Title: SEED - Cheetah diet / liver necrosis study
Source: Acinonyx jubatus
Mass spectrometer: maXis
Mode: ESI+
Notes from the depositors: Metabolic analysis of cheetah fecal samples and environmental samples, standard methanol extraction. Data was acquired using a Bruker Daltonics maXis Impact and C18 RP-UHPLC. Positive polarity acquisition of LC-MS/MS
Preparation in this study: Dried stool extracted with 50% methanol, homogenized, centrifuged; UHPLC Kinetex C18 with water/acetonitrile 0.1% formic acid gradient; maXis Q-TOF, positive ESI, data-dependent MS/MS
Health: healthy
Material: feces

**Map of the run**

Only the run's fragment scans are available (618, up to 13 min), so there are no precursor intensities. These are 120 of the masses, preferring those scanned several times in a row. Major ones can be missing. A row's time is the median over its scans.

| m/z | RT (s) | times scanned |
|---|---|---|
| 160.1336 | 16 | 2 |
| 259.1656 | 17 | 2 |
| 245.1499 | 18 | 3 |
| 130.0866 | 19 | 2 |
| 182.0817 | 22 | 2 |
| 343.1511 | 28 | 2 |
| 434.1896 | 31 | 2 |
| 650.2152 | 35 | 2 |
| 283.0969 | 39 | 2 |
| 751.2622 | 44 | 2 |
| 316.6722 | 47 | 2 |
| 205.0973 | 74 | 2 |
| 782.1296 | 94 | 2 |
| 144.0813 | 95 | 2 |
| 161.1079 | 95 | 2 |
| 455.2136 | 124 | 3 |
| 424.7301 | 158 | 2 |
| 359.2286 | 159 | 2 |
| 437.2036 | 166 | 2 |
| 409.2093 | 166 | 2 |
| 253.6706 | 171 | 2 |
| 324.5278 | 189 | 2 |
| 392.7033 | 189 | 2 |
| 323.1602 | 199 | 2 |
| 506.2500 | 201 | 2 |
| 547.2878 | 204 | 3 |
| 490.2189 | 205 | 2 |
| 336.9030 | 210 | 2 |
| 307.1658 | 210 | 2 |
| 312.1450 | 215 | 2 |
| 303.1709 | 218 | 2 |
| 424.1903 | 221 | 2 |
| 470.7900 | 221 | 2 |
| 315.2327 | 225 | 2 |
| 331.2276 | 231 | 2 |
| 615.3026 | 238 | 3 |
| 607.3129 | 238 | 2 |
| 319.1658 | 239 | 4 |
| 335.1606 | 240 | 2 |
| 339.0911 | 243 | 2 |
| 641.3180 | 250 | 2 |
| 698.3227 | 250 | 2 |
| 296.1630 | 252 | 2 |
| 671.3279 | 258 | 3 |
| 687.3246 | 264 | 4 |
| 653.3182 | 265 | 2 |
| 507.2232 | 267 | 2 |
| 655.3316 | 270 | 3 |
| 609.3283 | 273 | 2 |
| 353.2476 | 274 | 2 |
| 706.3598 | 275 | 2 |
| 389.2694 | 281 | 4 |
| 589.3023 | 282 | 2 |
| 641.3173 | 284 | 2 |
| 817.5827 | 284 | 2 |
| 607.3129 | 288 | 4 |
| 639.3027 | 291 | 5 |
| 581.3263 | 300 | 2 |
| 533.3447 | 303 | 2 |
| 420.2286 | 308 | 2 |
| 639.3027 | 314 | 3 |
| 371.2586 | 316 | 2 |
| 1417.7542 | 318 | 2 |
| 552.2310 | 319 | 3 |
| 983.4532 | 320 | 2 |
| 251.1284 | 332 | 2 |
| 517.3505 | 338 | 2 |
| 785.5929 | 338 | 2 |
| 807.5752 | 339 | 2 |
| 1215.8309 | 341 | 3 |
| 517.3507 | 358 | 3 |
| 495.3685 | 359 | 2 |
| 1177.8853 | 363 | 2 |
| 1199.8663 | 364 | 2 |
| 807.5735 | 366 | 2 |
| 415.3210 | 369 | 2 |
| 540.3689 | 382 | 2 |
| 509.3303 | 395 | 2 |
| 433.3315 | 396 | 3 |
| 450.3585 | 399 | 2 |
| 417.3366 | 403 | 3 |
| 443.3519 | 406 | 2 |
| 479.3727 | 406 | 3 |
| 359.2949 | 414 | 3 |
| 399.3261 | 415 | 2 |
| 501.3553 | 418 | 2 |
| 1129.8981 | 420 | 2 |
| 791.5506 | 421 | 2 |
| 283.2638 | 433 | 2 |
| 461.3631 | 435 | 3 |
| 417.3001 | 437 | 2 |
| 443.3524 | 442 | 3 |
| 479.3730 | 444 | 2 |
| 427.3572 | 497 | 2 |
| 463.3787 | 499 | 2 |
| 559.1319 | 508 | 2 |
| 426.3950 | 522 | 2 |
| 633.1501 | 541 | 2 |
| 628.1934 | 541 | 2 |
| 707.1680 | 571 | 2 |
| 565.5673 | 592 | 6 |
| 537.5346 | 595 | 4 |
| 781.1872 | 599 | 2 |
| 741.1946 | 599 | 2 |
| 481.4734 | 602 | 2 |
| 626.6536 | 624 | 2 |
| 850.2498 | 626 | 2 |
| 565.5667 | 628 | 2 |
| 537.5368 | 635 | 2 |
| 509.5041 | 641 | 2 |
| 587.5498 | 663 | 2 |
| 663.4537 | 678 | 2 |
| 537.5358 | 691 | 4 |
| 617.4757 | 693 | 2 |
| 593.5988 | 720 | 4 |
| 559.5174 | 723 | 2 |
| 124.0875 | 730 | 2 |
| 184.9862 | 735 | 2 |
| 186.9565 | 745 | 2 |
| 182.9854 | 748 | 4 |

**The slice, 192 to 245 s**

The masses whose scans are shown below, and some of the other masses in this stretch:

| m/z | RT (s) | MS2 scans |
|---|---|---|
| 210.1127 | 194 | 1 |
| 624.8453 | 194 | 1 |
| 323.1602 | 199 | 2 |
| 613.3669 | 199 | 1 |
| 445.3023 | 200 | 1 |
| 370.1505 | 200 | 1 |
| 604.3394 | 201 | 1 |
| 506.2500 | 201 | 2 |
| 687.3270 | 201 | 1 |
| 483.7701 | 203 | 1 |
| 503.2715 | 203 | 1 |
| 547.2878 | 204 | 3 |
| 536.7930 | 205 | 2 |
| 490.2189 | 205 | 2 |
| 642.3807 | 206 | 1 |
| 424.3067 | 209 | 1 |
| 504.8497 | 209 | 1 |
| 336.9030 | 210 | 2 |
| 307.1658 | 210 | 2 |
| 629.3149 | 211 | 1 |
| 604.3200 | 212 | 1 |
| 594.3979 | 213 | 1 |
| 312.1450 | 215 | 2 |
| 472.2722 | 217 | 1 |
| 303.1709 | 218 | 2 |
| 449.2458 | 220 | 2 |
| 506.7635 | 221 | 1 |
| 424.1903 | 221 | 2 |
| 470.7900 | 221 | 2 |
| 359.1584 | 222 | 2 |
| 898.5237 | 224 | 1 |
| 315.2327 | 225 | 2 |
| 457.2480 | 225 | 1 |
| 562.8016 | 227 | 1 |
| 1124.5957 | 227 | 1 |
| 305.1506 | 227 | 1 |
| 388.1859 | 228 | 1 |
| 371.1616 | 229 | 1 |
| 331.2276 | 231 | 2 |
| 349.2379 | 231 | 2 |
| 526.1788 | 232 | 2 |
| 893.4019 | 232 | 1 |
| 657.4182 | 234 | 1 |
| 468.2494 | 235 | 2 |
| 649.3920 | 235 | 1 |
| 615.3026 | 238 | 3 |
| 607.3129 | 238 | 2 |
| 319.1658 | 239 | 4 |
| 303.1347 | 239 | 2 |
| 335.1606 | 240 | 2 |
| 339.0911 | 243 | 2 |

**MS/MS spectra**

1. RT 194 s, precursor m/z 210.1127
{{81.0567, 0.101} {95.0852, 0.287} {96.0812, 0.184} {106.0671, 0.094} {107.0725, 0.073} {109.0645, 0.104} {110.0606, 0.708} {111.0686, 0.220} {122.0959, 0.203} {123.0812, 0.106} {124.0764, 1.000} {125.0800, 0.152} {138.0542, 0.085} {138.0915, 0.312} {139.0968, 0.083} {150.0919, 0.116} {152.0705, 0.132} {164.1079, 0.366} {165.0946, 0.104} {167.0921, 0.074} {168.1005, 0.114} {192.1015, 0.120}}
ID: Likely formula C11H15NO3 ([M+H]+, ion C11H16NO3+). (p = 0.73)

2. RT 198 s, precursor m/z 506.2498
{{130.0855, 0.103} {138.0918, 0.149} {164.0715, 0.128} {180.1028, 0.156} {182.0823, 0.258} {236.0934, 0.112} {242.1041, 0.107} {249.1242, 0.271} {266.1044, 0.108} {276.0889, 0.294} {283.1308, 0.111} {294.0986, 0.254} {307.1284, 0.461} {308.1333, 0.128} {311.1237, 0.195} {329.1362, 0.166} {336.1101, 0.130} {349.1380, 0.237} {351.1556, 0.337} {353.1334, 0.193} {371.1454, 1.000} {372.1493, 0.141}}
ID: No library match. Formula: undetermined. By mass alone: 138.0918 C8H12NO+.

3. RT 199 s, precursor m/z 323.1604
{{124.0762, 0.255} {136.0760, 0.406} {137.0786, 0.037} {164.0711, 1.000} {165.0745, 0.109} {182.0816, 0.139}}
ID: Tentative composition C16H23N2O5+. (p = 0.51)

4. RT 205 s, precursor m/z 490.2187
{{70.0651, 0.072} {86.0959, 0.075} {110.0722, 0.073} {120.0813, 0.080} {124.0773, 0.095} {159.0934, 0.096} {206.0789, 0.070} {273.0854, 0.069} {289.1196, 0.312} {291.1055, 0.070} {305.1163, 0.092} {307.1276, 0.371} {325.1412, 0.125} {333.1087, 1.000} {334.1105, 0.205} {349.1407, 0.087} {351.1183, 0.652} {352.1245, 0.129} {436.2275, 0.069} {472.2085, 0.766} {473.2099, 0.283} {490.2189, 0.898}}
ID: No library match. Formula: undetermined. Losses from the precursor: H2O to 472.2085. By mass alone: 120.0813 C8H10N+, 70.0651 C4H8N+.

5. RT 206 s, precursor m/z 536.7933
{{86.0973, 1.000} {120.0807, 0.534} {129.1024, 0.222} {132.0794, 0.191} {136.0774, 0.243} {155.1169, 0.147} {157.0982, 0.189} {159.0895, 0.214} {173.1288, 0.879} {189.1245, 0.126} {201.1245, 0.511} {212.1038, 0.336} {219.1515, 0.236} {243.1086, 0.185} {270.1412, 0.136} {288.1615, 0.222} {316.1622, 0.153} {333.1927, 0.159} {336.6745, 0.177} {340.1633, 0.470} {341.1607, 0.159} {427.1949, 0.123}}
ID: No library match. Formula: undetermined. By mass alone: 120.0807 C8H10N+, 86.0973 C5H12N+.

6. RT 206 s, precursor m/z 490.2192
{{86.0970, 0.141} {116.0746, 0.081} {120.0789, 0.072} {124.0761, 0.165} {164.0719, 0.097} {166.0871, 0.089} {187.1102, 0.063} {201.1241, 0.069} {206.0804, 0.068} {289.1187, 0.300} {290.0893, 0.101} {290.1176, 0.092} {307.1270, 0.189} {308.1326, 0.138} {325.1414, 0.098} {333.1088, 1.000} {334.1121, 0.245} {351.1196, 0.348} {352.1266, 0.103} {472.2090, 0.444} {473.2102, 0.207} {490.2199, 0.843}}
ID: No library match. Formula: undetermined. Losses from the precursor: H2O to 472.2090. By mass alone: 124.0761 C7H10NO+, 86.0970 C5H12N+.

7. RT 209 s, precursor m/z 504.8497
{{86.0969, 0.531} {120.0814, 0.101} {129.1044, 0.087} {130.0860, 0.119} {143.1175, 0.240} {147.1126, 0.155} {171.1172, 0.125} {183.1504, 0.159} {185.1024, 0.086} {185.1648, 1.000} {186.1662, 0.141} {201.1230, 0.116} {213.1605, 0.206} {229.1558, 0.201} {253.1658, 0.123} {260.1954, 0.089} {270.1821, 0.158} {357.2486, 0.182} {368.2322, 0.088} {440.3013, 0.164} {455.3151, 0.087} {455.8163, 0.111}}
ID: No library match. Formula: undetermined. By mass alone: 171.1172 C13H15+, 147.1126 C6H15N2O2+, 120.0814 C8H10N+, 86.0969 C5H12N+.

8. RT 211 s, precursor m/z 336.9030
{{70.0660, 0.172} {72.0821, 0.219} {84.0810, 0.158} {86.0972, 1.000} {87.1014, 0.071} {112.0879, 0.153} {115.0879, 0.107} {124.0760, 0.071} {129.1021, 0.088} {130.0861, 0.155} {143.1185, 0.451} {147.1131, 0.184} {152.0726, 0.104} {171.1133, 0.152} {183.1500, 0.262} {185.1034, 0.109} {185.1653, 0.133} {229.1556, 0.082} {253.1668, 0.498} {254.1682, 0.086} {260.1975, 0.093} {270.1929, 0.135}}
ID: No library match. Formula: undetermined. By mass alone: 124.0760 C7H10NO+, 86.0972 C5H12N+, 84.0810 C5H10N+, 70.0660 C4H8N+.

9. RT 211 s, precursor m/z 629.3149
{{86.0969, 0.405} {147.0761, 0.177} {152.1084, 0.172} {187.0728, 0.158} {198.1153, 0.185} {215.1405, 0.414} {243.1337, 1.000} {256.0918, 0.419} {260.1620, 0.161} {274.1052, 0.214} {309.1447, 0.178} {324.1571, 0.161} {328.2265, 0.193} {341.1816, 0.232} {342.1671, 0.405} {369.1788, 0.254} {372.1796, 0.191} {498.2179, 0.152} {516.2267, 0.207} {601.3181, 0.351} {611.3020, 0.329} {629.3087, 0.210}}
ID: Likely formula C27H44N6O11 ([M+H]+, ion C27H45N6O11+). (p = 0.95)

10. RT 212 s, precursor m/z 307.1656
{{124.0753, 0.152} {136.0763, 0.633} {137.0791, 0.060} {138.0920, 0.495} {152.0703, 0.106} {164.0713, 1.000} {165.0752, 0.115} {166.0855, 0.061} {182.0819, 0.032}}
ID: Composition C16H23N2O4+; not identified further. A better scan would help confirm this. (p = 0.94)

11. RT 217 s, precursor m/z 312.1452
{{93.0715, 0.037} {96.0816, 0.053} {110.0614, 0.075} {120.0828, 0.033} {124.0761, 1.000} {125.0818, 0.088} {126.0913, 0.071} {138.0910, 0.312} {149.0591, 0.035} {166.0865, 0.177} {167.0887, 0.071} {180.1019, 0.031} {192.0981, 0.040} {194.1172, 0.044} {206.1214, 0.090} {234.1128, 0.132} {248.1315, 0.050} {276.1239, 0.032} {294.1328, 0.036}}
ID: Composition C15H22NO6+; not identified further. (p = 0.95)

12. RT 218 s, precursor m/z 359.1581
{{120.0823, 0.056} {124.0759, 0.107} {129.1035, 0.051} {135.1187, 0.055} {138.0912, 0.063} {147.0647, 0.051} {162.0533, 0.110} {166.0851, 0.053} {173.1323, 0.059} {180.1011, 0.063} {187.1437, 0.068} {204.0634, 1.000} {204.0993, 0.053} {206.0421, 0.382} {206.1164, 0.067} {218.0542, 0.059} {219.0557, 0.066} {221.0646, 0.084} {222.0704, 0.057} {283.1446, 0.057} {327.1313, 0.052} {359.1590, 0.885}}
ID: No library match. Formula: undetermined. By mass alone: 173.1323 C13H17+, 124.0759 C7H10NO+.

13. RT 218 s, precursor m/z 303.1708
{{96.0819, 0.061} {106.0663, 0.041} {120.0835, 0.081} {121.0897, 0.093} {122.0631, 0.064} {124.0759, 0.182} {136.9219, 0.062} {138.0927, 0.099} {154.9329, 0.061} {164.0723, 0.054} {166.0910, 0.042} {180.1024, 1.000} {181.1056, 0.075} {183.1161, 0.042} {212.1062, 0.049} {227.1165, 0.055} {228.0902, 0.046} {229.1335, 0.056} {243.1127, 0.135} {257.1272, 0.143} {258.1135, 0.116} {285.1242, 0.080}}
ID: Likely formula C17H22N2O3 ([M+H]+, ion C17H23N2O3+). A better scan would help confirm this. (p = 0.79).
Ranked candidates for C17H22N2O3 [M+H]+: Emivirine, CCOCn1c(Cc2ccccc2)c(C(C)C)c(=O)[nH]c1=O 0.28; something else 0.72

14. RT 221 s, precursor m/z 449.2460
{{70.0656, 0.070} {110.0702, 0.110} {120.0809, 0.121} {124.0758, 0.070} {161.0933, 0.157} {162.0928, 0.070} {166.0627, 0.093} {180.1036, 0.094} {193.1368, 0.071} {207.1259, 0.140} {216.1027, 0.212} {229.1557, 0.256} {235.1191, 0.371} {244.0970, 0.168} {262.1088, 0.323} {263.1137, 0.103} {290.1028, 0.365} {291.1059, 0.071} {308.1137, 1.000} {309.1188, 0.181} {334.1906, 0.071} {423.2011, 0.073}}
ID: Probably not a sample metabolite as such: magnesium adduct ion, MgC17H37N4O8+. A better scan would help confirm this. (p = 0.80)

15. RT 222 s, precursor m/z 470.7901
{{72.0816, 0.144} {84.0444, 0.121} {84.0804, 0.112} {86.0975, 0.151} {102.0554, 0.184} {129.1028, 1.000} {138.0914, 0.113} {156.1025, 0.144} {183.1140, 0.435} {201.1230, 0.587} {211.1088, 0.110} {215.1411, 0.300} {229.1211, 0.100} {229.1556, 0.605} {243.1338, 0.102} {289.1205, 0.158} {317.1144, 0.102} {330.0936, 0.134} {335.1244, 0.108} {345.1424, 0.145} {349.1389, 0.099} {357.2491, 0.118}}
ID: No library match. Formula: undetermined. By mass alone: 156.1025 C8H14NO2+, 129.1028 C6H13N2O+, 102.0554 C4H8NO2+, 84.0444 C4H6NO+, 72.0816 C4H10N+.

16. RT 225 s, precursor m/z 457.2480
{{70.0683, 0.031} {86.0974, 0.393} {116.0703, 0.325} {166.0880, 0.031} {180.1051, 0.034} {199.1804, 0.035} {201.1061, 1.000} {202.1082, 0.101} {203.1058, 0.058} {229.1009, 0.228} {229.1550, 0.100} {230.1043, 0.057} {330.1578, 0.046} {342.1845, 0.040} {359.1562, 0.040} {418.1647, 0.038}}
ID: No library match. Formula: undetermined. By mass alone: 116.0703 C5H10NO2+, 86.0974 C5H12N+.

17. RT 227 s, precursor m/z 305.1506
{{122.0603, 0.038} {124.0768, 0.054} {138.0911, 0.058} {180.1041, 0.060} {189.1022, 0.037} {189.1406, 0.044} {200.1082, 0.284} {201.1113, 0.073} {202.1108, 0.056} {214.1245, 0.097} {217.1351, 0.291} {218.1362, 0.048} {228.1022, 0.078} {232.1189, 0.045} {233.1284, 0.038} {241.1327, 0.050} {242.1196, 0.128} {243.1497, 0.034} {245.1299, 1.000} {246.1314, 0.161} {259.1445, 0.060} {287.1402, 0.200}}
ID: Likely formula C16H20N2O4 ([M+H]+, ion C16H21N2O4+). (p = 0.97).
Ranked candidates for C16H20N2O4 [M+H]+: CCC1=C(C=C2NC(=O)C(CCC(=O)O)=C2C)NC(=O)C1C 0.20; CCC1C(=O)NC(C=C2NC(=O)C(CCC(=O)O)=C2C)=C1C 0.17; something else 0.63

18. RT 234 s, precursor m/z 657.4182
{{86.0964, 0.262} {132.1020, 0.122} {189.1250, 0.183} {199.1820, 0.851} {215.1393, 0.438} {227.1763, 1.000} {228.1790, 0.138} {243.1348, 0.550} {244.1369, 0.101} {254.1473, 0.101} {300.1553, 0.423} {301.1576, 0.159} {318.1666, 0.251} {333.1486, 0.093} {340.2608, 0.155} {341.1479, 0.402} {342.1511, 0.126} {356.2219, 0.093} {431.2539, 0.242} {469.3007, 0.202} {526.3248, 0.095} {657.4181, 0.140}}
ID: Likely formula C31H56N6O9 ([M+H]+, ion C31H57N6O9+). (p = 0.95)

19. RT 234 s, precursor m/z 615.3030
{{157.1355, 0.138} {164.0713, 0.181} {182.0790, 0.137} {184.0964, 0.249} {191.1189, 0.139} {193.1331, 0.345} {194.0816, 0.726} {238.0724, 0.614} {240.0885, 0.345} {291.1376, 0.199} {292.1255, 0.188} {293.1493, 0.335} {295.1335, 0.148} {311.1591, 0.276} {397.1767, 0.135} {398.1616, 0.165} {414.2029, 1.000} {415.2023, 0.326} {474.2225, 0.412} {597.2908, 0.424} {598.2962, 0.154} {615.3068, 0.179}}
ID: Likely formula C31H42N4O9 ([M+H]+, ion C31H43N4O9+). (p = 0.81)

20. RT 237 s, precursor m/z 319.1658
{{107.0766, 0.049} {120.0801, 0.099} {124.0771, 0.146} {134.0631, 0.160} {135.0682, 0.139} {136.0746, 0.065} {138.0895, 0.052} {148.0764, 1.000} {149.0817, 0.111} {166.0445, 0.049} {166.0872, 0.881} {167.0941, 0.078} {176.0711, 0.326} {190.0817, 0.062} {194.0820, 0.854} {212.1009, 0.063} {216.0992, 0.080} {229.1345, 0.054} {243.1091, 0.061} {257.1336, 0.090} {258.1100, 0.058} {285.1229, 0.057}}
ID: Likely formula C17H22N2O4 ([M+H]+, ion C17H23N2O4+). (p = 0.86)

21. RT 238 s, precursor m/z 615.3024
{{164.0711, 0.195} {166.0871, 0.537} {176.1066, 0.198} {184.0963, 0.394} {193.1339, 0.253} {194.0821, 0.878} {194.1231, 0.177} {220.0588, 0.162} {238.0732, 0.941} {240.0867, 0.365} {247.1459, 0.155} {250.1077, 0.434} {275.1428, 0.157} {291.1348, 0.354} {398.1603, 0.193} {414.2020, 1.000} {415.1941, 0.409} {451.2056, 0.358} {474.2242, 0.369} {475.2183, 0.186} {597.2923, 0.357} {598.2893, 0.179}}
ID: Likely formula C31H42N4O9 ([M+H]+, ion C31H43N4O9+). (p = 0.80)

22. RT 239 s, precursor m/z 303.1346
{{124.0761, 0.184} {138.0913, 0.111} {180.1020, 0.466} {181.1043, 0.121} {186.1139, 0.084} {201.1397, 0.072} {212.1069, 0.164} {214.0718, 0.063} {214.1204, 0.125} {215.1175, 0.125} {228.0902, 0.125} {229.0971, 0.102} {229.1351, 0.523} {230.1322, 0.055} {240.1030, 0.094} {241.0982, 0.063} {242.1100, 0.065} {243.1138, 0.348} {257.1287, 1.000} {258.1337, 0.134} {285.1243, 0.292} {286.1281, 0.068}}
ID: Likely formula C16H18N2O4 ([M+H]+, ion C16H19N2O4+). (p = 0.95)

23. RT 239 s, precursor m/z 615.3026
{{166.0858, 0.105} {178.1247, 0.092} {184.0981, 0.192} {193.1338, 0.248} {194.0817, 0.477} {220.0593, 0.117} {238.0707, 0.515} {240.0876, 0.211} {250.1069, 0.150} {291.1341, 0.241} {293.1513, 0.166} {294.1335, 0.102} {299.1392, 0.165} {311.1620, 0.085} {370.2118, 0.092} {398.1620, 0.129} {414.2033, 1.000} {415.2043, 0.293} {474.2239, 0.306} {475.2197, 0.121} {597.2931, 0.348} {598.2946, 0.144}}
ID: Likely formula C31H42N4O9 ([M+H]+, ion C31H43N4O9+). (p = 0.82)

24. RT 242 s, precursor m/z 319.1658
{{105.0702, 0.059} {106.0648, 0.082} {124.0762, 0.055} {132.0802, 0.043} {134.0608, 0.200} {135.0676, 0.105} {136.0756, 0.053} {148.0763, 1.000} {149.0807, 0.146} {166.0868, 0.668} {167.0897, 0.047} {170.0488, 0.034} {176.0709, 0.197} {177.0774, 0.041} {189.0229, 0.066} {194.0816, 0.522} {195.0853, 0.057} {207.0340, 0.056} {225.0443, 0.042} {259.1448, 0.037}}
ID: Likely formula C17H22N2O4 ([M+H]+, ion C17H23N2O4+). (p = 0.88)

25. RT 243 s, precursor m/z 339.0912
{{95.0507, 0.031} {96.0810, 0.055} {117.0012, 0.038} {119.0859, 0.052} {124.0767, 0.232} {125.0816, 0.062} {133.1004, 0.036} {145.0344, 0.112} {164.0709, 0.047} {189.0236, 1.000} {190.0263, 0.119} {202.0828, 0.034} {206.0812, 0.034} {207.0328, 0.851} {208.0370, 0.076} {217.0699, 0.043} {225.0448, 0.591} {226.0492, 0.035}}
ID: Likely siloxane background ion. (p = 0.95)

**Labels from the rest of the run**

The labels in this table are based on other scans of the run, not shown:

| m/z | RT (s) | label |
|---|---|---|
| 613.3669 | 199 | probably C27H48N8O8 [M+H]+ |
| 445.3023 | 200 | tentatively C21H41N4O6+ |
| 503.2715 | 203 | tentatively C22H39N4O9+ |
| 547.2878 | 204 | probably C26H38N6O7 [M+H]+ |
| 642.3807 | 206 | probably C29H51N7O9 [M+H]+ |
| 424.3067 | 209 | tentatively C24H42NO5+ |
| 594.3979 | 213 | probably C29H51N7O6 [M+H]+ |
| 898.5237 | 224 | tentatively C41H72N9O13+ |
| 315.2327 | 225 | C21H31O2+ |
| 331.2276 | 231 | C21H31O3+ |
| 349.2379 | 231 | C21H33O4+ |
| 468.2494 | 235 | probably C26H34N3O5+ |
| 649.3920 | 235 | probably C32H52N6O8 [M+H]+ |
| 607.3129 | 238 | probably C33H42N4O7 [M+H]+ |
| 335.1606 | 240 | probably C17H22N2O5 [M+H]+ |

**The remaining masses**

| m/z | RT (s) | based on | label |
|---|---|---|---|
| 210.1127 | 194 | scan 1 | probably C11H15NO3 [M+H]+ |
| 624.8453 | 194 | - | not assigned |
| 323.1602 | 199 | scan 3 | tentatively C16H23N2O5+ |
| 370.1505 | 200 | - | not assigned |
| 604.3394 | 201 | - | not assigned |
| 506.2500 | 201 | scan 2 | not assigned |
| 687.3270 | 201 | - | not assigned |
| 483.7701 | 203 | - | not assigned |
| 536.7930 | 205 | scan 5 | not assigned |
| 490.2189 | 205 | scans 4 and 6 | not assigned |
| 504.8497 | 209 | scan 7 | not assigned |
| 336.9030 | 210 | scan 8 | not assigned |
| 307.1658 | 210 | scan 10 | probably C16H23N2O4+ |
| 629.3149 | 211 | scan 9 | probably C27H44N6O11 [M+H]+ |
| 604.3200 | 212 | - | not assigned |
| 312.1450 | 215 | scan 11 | C15H22NO6+ |
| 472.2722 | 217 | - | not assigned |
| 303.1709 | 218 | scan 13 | probably C17H22N2O3 [M+H]+ |
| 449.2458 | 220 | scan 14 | probably a magnesium adduct ion |
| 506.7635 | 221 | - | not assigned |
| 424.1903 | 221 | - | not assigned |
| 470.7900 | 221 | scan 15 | not assigned |
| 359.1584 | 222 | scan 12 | not assigned |
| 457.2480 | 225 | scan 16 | not assigned |
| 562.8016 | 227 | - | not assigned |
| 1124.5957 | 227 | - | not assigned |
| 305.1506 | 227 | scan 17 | probably C16H20N2O4 [M+H]+ |
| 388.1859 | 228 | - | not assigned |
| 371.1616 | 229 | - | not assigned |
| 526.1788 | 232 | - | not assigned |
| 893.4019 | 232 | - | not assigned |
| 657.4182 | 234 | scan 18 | probably C31H56N6O9 [M+H]+ |
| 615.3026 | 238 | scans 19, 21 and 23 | probably C31H42N4O9 [M+H]+ |
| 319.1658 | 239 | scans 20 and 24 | probably C17H22N2O4 [M+H]+ |
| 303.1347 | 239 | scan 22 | probably C16H18N2O4 [M+H]+ |
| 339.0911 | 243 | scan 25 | probably a siloxane background ion |